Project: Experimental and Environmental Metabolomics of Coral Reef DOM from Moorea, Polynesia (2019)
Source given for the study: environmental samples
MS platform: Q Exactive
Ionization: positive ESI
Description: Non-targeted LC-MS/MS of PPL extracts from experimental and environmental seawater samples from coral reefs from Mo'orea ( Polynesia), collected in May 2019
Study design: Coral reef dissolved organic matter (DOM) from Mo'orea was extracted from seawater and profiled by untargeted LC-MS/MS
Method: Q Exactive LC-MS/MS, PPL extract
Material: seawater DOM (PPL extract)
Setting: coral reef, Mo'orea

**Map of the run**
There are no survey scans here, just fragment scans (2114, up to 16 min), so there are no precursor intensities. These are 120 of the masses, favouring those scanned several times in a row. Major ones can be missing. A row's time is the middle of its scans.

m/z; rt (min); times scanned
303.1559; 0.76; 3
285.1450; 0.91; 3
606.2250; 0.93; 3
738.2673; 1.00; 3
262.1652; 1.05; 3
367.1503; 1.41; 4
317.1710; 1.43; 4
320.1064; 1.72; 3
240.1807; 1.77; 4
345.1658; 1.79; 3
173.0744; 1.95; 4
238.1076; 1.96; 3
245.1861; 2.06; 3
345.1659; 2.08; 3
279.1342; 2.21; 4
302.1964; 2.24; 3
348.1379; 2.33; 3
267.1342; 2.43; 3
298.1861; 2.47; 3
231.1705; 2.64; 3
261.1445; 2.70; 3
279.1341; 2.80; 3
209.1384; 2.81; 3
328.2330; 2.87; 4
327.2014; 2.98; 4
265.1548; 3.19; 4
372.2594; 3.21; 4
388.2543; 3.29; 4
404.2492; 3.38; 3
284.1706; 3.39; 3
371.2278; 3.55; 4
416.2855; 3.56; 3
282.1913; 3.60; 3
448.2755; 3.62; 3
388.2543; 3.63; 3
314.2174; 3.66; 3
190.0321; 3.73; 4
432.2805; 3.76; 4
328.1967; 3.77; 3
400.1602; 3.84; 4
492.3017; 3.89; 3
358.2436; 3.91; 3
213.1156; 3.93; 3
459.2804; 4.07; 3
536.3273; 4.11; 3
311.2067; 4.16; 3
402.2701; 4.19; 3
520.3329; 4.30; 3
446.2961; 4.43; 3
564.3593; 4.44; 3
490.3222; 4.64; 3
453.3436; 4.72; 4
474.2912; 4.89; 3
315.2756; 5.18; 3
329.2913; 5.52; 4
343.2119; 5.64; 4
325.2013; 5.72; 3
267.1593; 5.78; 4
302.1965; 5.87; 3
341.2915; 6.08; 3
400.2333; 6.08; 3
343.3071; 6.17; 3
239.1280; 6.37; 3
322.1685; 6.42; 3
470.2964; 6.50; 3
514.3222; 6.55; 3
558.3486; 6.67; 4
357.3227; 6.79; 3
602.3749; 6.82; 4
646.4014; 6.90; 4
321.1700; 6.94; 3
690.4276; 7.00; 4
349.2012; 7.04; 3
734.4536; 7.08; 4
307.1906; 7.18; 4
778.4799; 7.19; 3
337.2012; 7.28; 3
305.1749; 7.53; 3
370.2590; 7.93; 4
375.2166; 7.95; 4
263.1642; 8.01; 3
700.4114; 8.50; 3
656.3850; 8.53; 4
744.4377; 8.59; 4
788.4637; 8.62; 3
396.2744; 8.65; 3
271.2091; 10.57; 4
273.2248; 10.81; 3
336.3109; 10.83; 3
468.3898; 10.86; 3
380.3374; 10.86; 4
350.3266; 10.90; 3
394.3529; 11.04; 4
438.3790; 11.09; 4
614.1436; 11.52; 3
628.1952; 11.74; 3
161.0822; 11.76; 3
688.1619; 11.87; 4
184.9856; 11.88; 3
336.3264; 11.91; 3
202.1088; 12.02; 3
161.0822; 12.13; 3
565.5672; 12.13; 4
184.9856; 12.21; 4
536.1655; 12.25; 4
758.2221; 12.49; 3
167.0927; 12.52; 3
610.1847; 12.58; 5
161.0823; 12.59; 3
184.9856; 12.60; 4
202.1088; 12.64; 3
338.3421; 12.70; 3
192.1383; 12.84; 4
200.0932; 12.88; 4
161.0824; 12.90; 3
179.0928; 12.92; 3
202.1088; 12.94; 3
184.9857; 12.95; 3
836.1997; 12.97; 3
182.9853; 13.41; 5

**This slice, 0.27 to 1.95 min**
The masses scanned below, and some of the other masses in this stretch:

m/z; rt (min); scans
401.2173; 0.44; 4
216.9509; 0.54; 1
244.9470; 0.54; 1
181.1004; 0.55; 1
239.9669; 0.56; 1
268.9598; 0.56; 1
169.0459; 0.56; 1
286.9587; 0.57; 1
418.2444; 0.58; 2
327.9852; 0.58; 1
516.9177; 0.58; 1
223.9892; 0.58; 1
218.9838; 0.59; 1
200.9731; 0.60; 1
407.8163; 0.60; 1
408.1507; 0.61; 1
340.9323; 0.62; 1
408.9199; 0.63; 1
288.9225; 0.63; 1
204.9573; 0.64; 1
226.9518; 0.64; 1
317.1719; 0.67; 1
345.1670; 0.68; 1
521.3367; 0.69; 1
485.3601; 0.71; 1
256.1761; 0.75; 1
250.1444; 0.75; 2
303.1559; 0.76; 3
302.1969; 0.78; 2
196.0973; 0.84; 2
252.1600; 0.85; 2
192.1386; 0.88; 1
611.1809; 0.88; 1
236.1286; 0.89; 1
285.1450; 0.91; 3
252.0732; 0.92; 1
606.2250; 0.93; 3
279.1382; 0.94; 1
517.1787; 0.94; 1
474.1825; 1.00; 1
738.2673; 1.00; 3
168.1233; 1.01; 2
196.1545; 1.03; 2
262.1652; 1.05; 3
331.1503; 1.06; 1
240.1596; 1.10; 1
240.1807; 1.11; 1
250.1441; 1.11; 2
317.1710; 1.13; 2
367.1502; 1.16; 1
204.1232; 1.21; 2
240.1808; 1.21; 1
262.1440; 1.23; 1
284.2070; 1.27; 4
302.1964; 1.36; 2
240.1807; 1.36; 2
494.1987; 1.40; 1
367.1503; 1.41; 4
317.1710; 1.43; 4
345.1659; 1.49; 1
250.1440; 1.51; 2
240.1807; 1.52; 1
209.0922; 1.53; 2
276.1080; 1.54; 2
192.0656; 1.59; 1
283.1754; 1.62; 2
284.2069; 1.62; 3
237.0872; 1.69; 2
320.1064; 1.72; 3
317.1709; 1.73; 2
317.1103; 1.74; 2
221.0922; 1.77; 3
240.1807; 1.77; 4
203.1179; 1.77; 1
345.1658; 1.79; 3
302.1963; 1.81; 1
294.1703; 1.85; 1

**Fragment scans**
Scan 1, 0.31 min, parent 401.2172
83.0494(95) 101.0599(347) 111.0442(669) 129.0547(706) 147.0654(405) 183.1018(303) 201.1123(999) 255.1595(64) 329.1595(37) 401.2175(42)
Composition C20H33O8+; not identified further. Confidence 1.00.
Peaks: 83.0494 C5H7O+; 101.0599 C5H9O2+; 111.0442 C6H7O2+; 129.0547 C6H9O3+; 147.0654 C6H11O4+; 183.1018 C10H15O3+; 201.1123 C10H17O4+; 255.1595 C14H23O4+; 401.2175 C20H33O8+ precursor

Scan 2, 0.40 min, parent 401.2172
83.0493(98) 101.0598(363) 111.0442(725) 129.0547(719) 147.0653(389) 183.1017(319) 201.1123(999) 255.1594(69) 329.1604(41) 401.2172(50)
Composition C20H33O8+; not identified further. Confidence 1.00.
Peaks: 83.0493 C5H7O+; 101.0598 C5H9O2+; 111.0442 C6H7O2+; 129.0547 C6H9O3+; 147.0653 C6H11O4+; 183.1017 C10H15O3+; 201.1123 C10H17O4+; 255.1594 C14H23O4+; 329.1604 C16H25O7+ (loss of C4H8O); 401.2172 C20H33O8+ precursor

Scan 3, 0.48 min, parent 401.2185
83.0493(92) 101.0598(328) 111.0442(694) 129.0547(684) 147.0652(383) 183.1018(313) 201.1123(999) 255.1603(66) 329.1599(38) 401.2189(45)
Composition C20H33O8+; not identified further. Confidence 1.00.
Peaks: 83.0493 C5H7O+; 101.0598 C5H9O2+; 111.0442 C6H7O2+; 129.0547 C6H9O3+; 147.0652 C6H11O4+; 183.1018 C10H15O3+; 201.1123 C10H17O4+; 255.1603 C14H23O4+; 401.2189 C20H33O8+ precursor

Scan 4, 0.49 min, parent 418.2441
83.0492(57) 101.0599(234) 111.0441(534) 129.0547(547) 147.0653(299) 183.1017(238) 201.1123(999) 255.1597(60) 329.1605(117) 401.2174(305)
Composition C20H36NO8+; not identified further. Confidence 1.00.
Peaks: 83.0492 C5H7O+; 101.0599 C5H9O2+; 111.0441 C6H7O2+; 129.0547 C6H9O3+; 147.0653 C6H11O4+; 183.1017 C10H15O3+; 201.1123 C10H17O4+; 255.1597 C14H23O4+; 329.1605 C16H25O7+ (loss of C4H11NO); 401.2174 C20H33O8+ (loss of NH3)

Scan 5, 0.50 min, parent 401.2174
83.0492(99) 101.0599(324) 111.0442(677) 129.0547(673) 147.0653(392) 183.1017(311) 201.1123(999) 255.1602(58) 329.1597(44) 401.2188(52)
Composition C20H33O8+; not identified further. Confidence 1.00. Class: Carboxylic acids and derivatives.
Peaks: 83.0492 C5H7O+; 101.0599 C5H9O2+; 111.0442 C6H7O2+; 129.0547 C6H9O3+; 147.0653 C6H11O4+; 183.1017 C10H15O3+; 201.1123 C10H17O4+; 255.1602 C14H23O4+; 329.1597 C16H25O7+ (loss of C4H8O); 401.2188 C20H33O8+ precursor

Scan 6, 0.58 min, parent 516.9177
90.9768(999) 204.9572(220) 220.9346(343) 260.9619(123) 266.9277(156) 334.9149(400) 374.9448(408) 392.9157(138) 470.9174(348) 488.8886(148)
Likely inorganic or metal-containing ion. Confidence 0.80.

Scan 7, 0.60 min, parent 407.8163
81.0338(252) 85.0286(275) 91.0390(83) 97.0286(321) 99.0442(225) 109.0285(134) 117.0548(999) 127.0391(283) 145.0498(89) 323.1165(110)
Fragments with one fitting formula: 145.0498 C6H9O4+, 127.0391 C6H7O3+, 117.0548 C5H9O3+, 109.0285 C6H5O2+, 99.0442 C5H7O2+, 97.0286 C5H5O2+, 91.0390 C3H7O3+, 85.0286 C4H5O2+, 81.0338 C5H5O+. Formula: undetermined. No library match.

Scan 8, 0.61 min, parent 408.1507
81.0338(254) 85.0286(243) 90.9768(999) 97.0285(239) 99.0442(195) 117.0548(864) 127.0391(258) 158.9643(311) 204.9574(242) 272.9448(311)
Fragments with one fitting formula: 127.0391 C6H7O3+, 117.0548 C5H9O3+, 99.0442 C5H7O2+, 97.0285 C5H5O2+, 85.0286 C4H5O2+, 81.0338 C5H5O+. Formula: undetermined. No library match.

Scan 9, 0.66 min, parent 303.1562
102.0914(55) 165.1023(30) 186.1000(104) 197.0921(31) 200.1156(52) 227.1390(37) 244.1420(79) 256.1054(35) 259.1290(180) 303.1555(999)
Likely formula C13H22N2O6 ([M+H]+, ion C13H23N2O6+). Confidence 0.93.
Peaks: 102.0914 C5H12NO+; 165.1023 C9H13N2O+; 197.0921 C9H13N2O3+; 227.1390 C11H19N2O3+ (loss of C2H4O3); 256.1054 C11H16N2O5+•; 259.1290 C11H19N2O5+ (loss of C2H4O); 303.1555 C13H23N2O6+ precursor

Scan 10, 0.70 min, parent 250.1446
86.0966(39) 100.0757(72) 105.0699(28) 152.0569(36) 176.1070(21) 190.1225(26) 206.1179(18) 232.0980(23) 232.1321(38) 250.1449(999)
Composition C14H20NO3+; not identified further. Confidence 1.00.
Peaks: 86.0966 C5H12N+; 100.0757 C5H10NO+; 105.0699 C8H9+; 176.1070 C11H14NO+ (loss of C3H6O2); 190.1225 C12H16NO+ (loss of C2H4O2); 206.1179 C12H16NO2+ (loss of C2H4O); 250.1449 C14H20NO3+ precursor

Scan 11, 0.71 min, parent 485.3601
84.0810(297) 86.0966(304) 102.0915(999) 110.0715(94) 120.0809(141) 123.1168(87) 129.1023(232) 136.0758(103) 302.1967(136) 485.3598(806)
Fragments with one fitting formula: 136.0758 C8H10NO+, 129.1023 C6H13N2O+, 123.1168 C9H15+, 120.0809 C8H10N+, 110.0715 C5H8N3+, 102.0915 C5H12NO+, 86.0966 C5H12N+, 84.0810 C5H10N+. Commonly read as 86.0966 (leucine or isoleucine immonium), 84.0810 (lysine or pipecolate immonium), though other structures fit. Formula candidates: C27H45N6O2+ 0.23. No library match.

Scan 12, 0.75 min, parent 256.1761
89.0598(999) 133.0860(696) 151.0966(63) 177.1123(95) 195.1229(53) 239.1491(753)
[M+NH4]+ of C10H22O6: pentaethylene glycol, OCCOCCOCCOCCOCCO. Confidence 0.91.
Chance of each structure for C10H22O6 [M+NH4]+: pentaethylene glycol, OCCOCCOCCOCCOCCO (0.91); something else (0.09)
Peaks: 89.0598 C4H9O2+ (*CCOCCO); 133.0860 C6H13O3+ (*CCOCCOCCO); 151.0966 C6H15O4+ (*OCCOCCOCCO); 177.1123 C8H17O4+ (*CCOCCOCCOCCO); 195.1229 C8H19O5+ (*OCCOCCOCCOCCO); 239.1491 C10H23O6+ (loss of NH3)

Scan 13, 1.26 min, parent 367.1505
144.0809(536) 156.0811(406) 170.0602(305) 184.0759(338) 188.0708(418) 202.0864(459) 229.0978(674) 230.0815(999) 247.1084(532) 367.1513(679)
Formula candidates: C17H23N2O7+ 0.87. If right, neutral C17H22N2O7, [M+H]+. If C17H23N2O7+: assigned ions: 247.1084 C13H15N2O3+, 230.0815 C13H12NO3+, 229.0978 C13H13N2O2+, 202.0864 C12H12NO2+, 188.0708 C11H10NO2+, 184.0759 C12H10NO+, 170.0602 C11H8NO+, 156.0811 C11H10N+, 144.0809 C10H10N+. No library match.

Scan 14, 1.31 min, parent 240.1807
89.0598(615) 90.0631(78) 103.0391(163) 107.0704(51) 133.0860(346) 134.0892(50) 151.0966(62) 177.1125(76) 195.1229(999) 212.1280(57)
[M+NH4]+ of C10H22O5, probably 3,6,9,12-Tetraoxatetradecan-1-ol, CCOCCOCCOCCOCCO. Confidence 0.72.
Chance of each structure for C10H22O5 [M+NH4]+: 3,6,9,12-Tetraoxatetradecan-1-ol, CCOCCOCCOCCOCCO (0.72); something else (0.28)
Peaks: 89.0598 C4H9O2+; 103.0391 C4H7O3+; 107.0704 C4H11O3+ (*OCCOCCO); 151.0966 C6H15O4+ (*OCCOCCOCCO); 177.1125 C8H17O4+; 195.1229 C8H19O5+ (loss of C2H7N)

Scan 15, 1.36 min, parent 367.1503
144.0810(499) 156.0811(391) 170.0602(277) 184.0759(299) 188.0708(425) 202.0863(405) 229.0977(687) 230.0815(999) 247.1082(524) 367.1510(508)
Likely 1-beta-D-Glucopyranosyl-L-tryptophan, NC(Cc1cn(C2OC(CO)C(O)C(O)C2O)c2ccccc12)C(=O)O or a close isomer (C17H22N2O7, [M+H]+). Confidence 0.75.
Peaks: 144.0810 C10H10N+; 156.0811 C11H10N+; 170.0602 C11H8NO+; 184.0759 C12H10NO+; 188.0708 C11H10NO2+; 202.0863 C12H12NO2+; 229.0977 C13H13N2O2+; 230.0815 C13H12NO3+; 247.1082 C13H15N2O3+; 367.1510 C17H23N2O7+ precursor

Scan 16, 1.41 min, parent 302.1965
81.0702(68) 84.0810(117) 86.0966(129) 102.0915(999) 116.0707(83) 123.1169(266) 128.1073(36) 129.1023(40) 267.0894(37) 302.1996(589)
Formula candidates: C15H28NO5+ 0.73. If right, neutral C15H27NO5, [M+H]+. If C15H28NO5+: fragments: 123.1169 C9H15+, 116.0707 C5H10NO2+, 102.0915 C5H12NO+, 86.0966 C5H12N+, 84.0810 C5H10N+, 81.0702 C6H9+. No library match.

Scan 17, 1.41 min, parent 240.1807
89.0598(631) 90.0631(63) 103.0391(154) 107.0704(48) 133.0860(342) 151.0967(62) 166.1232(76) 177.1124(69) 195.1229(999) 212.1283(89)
[M+NH4]+ of C10H22O5, probably 3,6,9,12-Tetraoxatetradecan-1-ol, CCOCCOCCOCCOCCO. Confidence 0.72.
Chance of each structure for C10H22O5 [M+NH4]+: 3,6,9,12-Tetraoxatetradecan-1-ol, CCOCCOCCOCCOCCO (0.72); something else (0.28)
Peaks: 89.0598 C4H9O2+; 103.0391 C4H7O3+; 107.0704 C4H11O3+ (*OCCOCCO); 151.0967 C6H15O4+ (*OCCOCCOCCO); 177.1124 C8H17O4+; 195.1229 C8H19O5+ (loss of C2H7N)

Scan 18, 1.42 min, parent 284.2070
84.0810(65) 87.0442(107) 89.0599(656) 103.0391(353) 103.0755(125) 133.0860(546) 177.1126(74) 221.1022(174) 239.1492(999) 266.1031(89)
Likely formula C12H26O6 ([M+NH4]+, ion C12H30NO6+). Confidence 0.90.
Peaks: 87.0442 C4H7O2+; 89.0599 C4H9O2+; 103.0391 C4H7O3+; 103.0755 C5H11O2+; 133.0860 C6H13O3+; 239.1492 C10H23O6+ (loss of C2H7N)

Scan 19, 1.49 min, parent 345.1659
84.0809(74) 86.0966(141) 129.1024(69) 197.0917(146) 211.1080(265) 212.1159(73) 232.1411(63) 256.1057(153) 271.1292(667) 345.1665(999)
Likely formula C15H24N2O7 ([M+H]+, ion C15H25N2O7+). Confidence 0.83.
Peaks: 84.0809 C5H10N+; 86.0966 C5H12N+; 129.1024 C6H13N2O+; 197.0917 C9H13N2O3+; 211.1080 C10H15N2O3+; 212.1159 C10H16N2O3+•; 256.1057 C11H16N2O5+•; 271.1292 C12H19N2O5+ (loss of C3H6O2); 345.1665 C15H25N2O7+ precursor

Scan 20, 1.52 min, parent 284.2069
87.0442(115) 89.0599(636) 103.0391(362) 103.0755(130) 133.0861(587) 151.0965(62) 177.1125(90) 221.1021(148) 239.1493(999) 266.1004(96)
Likely formula C12H26O6 ([M+NH4]+, ion C12H30NO6+). Confidence 0.90.
Peaks: 87.0442 C4H7O2+; 89.0599 C4H9O2+; 103.0391 C4H7O3+; 103.0755 C5H11O2+; 133.0861 C6H13O3+; 151.0965 C6H15O4+; 239.1493 C10H23O6+ (loss of C2H7N)

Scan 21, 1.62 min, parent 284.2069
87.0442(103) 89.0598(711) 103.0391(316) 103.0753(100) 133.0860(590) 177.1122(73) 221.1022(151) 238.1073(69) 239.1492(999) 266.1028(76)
Likely formula C12H26O6 ([M+NH4]+, ion C12H30NO6+). Confidence 0.90.
Peaks: 87.0442 C4H7O2+; 89.0598 C4H9O2+; 103.0391 C4H7O3+; 103.0753 C5H11O2+; 133.0860 C6H13O3+; 239.1492 C10H23O6+ (loss of C2H7N)

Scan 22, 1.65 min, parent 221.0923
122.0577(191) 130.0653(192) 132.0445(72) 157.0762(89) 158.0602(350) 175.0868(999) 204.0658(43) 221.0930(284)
Tentatively Oxindolylalanine, NC(CC1C(=O)Nc2ccccc21)C(=O)O (C11H12N2O3, [M+H]+). Confidence 0.64.
Chance of each structure for C11H12N2O3 [M+H]+: Oxindolylalanine, NC(CC1C(=O)Nc2ccccc21)C(=O)O (0.64); O=C(O)C1CC2c3ccccc3NOC2N1 (0.04); 2-(3-amino-2-oxo-3,4-dihydro-1H-quinolin-4-yl)acetic acid, NC1C(=O)Nc2ccccc2C1CC(=O)O (0.04); O=C(O)C1CC2(O)c3ccccc3NC2N1 (0.03); something else (0.25)
Peaks: 130.0653 C9H8N+ (loss of C2H5NO3); 132.0445 C8H6NO+ (loss of C3H7NO2); 157.0762 C10H9N2+ (loss of CH2O2 + H2O); 158.0602 C10H8NO+ (loss of CH5NO2); 175.0868 C10H11N2O+ (loss of CH2O2); 204.0658 C11H10NO3+ (loss of NH3); 221.0930 C11H13N2O3+ precursor

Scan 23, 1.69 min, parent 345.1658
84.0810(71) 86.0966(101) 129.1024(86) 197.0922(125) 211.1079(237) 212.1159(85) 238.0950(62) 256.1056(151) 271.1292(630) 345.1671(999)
Likely formula C15H24N2O7 ([M+H]+, ion C15H25N2O7+). Confidence 0.84.
Peaks: 84.0810 C5H10N+; 86.0966 C5H12N+; 129.1024 C6H13N2O+; 197.0922 C9H13N2O3+; 211.1079 C10H15N2O3+; 212.1159 C10H16N2O3+•; 256.1056 C11H16N2O5+•; 271.1292 C12H19N2O5+ (loss of C3H6O2); 345.1671 C15H25N2O7+ precursor

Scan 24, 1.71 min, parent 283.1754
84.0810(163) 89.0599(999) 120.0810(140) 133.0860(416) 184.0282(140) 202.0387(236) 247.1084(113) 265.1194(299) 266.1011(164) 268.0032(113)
Fragments with one fitting formula: 133.0860 C6H13O3+, 120.0810 C8H10N+, 89.0599 C4H9O2+, 84.0810 C5H10N+. Commonly read as 133.0860 (polyethylene glycol unit), 89.0599 (polyethylene glycol unit), 84.0810 (lysine or pipecolate immonium), though other structures fit. Formula: undetermined. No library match.

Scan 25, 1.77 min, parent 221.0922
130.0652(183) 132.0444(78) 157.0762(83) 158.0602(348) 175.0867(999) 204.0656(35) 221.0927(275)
Tentatively Oxindolylalanine, NC(CC1C(=O)Nc2ccccc21)C(=O)O (C11H12N2O3, [M+H]+). Confidence 0.64.
Chance of each structure for C11H12N2O3 [M+H]+: Oxindolylalanine, NC(CC1C(=O)Nc2ccccc21)C(=O)O (0.64); O=C(O)C1CC2c3ccccc3NOC2N1 (0.04); 2-(3-amino-2-oxo-3,4-dihydro-1H-quinolin-4-yl)acetic acid, NC1C(=O)Nc2ccccc2C1CC(=O)O (0.04); O=C(O)C1CC2(O)c3ccccc3NC2N1 (0.03); something else (0.25)
Peaks: 130.0652 C9H8N+ (loss of C2H5NO3); 132.0444 C8H6NO+ (loss of C3H7NO2); 157.0762 C10H9N2+ (loss of CH2O2 + H2O); 158.0602 C10H8NO+ (loss of CH5NO2); 175.0867 C10H11N2O+ (loss of CH2O2); 221.0927 C11H13N2O3+ precursor

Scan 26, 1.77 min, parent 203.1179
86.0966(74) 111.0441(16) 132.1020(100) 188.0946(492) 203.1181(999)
Likely formula C12H14N2O ([M+H]+, ion C12H15N2O+). Confidence 0.84.
Peaks: 188.0946 C11H12N2O+•; 203.1181 C12H15N2O+ precursor

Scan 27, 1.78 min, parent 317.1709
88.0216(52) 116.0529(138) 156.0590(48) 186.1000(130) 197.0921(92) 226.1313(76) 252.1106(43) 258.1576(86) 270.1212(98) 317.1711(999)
Likely formula C14H24N2O6 ([M+H]+, ion C14H25N2O6+). Confidence 0.98.
Peaks: 197.0921 C9H13N2O3+; 226.1313 C11H18N2O3+•; 252.1106 C12H16N2O4+•; 270.1212 C12H18N2O5+•; 317.1711 C14H25N2O6+ precursor

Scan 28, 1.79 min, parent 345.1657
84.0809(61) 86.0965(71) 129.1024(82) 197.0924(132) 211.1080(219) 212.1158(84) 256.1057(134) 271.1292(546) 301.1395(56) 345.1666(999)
Likely formula C15H24N2O7 ([M+H]+, ion C15H25N2O7+). Confidence 0.84.
Peaks: 84.0809 C5H10N+; 86.0965 C5H12N+; 129.1024 C6H13N2O+; 197.0924 C9H13N2O3+; 211.1080 C10H15N2O3+; 212.1158 C10H16N2O3+•; 256.1057 C11H16N2O5+•; 271.1292 C12H19N2O5+ (loss of C3H6O2); 301.1395 C13H21N2O6+ (loss of C2H4O); 345.1666 C15H25N2O7+ precursor

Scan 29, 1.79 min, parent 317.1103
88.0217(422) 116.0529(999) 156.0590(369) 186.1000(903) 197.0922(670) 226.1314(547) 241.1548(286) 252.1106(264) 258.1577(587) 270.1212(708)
Tentative composition C14H18N2NaO5+. Another ion of the same compound would help confirm this. Confidence 0.81.
Peaks: 197.0922 C9H13N2O3+; 252.1106 C12H16N2O4+•

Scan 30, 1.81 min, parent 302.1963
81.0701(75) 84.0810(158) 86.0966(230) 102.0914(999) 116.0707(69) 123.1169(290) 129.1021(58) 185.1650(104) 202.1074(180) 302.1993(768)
Formula candidates: C15H28NO5+ 0.63. If right, neutral C15H27NO5, [M+H]+. If C15H28NO5+: peaks explained: 202.1074 C9H16NO4+, 123.1169 C9H15+, 116.0707 C5H10NO2+, 102.0914 C5H12NO+, 86.0966 C5H12N+, 84.0810 C5H10N+, 81.0701 C6H9+. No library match.

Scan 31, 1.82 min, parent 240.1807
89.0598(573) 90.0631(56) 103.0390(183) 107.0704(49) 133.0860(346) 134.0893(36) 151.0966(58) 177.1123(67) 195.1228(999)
[M+NH4]+ of C10H22O5, probably 3,6,9,12-Tetraoxatetradecan-1-ol, CCOCCOCCOCCOCCO. Confidence 0.72. Class: Organooxygen compounds.
Chance of each structure for C10H22O5 [M+NH4]+: 3,6,9,12-Tetraoxatetradecan-1-ol, CCOCCOCCOCCOCCO (0.72); something else (0.28)
Peaks: 89.0598 C4H9O2+; 103.0390 C4H7O3+; 107.0704 C4H11O3+ (*OCCOCCO); 151.0966 C6H15O4+ (*OCCOCCOCCO); 177.1123 C8H17O4+; 195.1228 C8H19O5+ (loss of C2H7N)

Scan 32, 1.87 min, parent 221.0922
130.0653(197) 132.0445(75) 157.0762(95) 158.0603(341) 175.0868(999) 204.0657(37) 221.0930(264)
Tentatively Oxindolylalanine, NC(CC1C(=O)Nc2ccccc21)C(=O)O (C11H12N2O3, [M+H]+). Confidence 0.64. Class: Indoles and derivatives.
Chance of each structure for C11H12N2O3 [M+H]+: Oxindolylalanine, NC(CC1C(=O)Nc2ccccc21)C(=O)O (0.64); O=C(O)C1CC2c3ccccc3NOC2N1 (0.04); 2-(3-amino-2-oxo-3,4-dihydro-1H-quinolin-4-yl)acetic acid, NC1C(=O)Nc2ccccc2C1CC(=O)O (0.04); O=C(O)C1CC2(O)c3ccccc3NC2N1 (0.03); something else (0.25)
Peaks: 130.0653 C9H8N+ (loss of C2H5NO3); 132.0445 C8H6NO+ (loss of C3H7NO2); 157.0762 C10H9N2+ (loss of CH2O2 + H2O); 158.0603 C10H8NO+ (loss of CH5NO2); 175.0868 C10H11N2O+ (loss of CH2O2); 221.0930 C11H13N2O3+ precursor

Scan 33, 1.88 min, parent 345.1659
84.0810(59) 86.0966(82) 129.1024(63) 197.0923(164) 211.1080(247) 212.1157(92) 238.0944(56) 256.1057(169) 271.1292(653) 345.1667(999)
Likely formula C15H24N2O7 ([M+H]+, ion C15H25N2O7+). Confidence 0.86.
Peaks: 84.0810 C5H10N+; 86.0966 C5H12N+; 129.1024 C6H13N2O+; 197.0923 C9H13N2O3+; 211.1080 C10H15N2O3+; 212.1157 C10H16N2O3+•; 256.1057 C11H16N2O5+•; 271.1292 C12H19N2O5+ (loss of C3H6O2); 345.1667 C15H25N2O7+ precursor

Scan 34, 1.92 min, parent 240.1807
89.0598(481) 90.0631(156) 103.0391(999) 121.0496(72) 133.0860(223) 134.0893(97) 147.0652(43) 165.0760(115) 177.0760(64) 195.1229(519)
Likely formula C10H22O5 ([M+NH4]+, ion C10H26NO5+). Confidence 0.81.
Peaks: 89.0598 C4H9O2+; 103.0391 C4H7O3+; 121.0496 C4H9O4+; 195.1229 C8H19O5+ (loss of C2H7N)

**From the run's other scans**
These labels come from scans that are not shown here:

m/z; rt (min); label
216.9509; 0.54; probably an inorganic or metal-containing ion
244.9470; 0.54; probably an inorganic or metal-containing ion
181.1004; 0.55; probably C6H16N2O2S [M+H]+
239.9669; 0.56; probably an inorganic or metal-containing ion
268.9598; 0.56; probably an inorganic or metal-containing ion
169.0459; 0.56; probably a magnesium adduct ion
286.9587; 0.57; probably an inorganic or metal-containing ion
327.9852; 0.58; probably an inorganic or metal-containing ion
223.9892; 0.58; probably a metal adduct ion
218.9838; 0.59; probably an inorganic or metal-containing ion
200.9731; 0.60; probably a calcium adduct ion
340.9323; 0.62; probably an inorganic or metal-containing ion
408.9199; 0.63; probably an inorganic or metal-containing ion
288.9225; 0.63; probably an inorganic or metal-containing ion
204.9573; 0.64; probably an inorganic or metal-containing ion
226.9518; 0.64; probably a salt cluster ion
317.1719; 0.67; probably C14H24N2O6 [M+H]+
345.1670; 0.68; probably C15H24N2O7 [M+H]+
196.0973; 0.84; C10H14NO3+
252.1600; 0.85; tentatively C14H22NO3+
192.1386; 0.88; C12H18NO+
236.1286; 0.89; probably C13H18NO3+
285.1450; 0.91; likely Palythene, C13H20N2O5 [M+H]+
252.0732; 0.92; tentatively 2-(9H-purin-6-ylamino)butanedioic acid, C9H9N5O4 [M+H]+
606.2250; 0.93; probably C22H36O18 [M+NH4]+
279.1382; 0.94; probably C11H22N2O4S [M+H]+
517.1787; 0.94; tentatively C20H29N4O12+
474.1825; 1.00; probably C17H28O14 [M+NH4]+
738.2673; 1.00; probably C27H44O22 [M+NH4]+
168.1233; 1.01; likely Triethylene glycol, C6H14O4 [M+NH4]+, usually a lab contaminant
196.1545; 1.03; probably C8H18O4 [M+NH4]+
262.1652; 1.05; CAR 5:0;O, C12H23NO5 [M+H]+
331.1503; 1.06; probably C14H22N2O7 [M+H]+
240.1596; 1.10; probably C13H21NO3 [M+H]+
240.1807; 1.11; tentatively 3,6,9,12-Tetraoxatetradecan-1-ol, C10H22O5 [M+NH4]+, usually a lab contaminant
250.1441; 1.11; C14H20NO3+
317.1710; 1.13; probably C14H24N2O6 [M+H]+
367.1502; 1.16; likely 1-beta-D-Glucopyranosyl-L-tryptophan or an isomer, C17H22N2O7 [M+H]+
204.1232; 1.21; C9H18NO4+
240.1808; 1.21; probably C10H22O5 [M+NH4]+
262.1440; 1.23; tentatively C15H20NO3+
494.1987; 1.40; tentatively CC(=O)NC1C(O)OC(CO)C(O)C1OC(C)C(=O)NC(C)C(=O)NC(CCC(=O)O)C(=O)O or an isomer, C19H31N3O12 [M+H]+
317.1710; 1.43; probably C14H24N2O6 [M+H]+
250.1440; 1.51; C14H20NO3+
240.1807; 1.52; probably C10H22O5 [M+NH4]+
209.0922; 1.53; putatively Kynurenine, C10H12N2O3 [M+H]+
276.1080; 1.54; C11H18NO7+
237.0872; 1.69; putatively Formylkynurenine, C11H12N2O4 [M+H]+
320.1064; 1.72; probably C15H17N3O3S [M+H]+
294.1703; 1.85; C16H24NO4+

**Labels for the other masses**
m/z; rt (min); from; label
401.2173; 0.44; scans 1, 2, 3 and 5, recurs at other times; C20H33O8+ (perhaps background, or a peak's tail)
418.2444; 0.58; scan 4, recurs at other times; C20H36NO8+ (perhaps background, or a peak's tail)
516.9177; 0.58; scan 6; probably an inorganic or metal-containing ion
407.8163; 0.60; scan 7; unknown
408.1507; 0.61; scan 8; unknown
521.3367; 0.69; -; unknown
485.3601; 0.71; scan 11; unknown
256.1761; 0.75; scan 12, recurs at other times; pentaethylene glycol, C10H22O6 [M+NH4]+, usually a lab contaminant (perhaps background, or a peak's tail)
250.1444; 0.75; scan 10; C14H20NO3+
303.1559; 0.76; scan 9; probably C13H22N2O6 [M+H]+
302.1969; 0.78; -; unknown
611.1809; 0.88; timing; probably [M+Na]+ of the molecule that gives 606.2250 (C22H36O18)
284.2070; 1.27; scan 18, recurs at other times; probably C12H26O6 [M+NH4]+ (perhaps background, or a peak's tail)
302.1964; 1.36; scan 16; unknown
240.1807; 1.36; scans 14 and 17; likely 3,6,9,12-Tetraoxatetradecan-1-ol, C10H22O5 [M+NH4]+, usually a lab contaminant
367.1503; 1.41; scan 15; likely 1-beta-D-Glucopyranosyl-L-tryptophan or an isomer, C17H22N2O7 [M+H]+
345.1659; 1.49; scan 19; probably C15H24N2O7 [M+H]+
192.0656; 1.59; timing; probably [M+H-NH3]+ of the molecule that gives 209.0922 (putatively Kynurenine)
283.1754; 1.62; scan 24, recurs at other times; unknown (perhaps background, or a peak's tail)
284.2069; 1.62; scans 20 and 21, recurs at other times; probably C12H26O6 [M+NH4]+ (perhaps background, or a peak's tail)
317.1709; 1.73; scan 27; probably C14H24N2O6 [M+H]+
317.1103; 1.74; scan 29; tentatively C14H18N2NaO5+
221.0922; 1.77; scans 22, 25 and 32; tentatively Oxindolylalanine, C11H12N2O3 [M+H]+
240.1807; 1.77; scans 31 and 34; likely 3,6,9,12-Tetraoxatetradecan-1-ol, C10H22O5 [M+NH4]+, usually a lab contaminant
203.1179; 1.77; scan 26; probably C12H14N2O [M+H]+
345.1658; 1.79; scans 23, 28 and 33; probably C15H24N2O7 [M+H]+
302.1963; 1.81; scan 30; unknown

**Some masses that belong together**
- At 0.93 min, 2 masses probably come from one molecule, C22H36O18: 606.2250 [M+NH4]+ and 611.1809 [M+Na]+.
- At 1.53 min, 2 masses probably come from one molecule, putatively Kynurenine (C10H12N2O3): 209.0922 [M+H]+ and 192.0656 [M+H-NH3]+.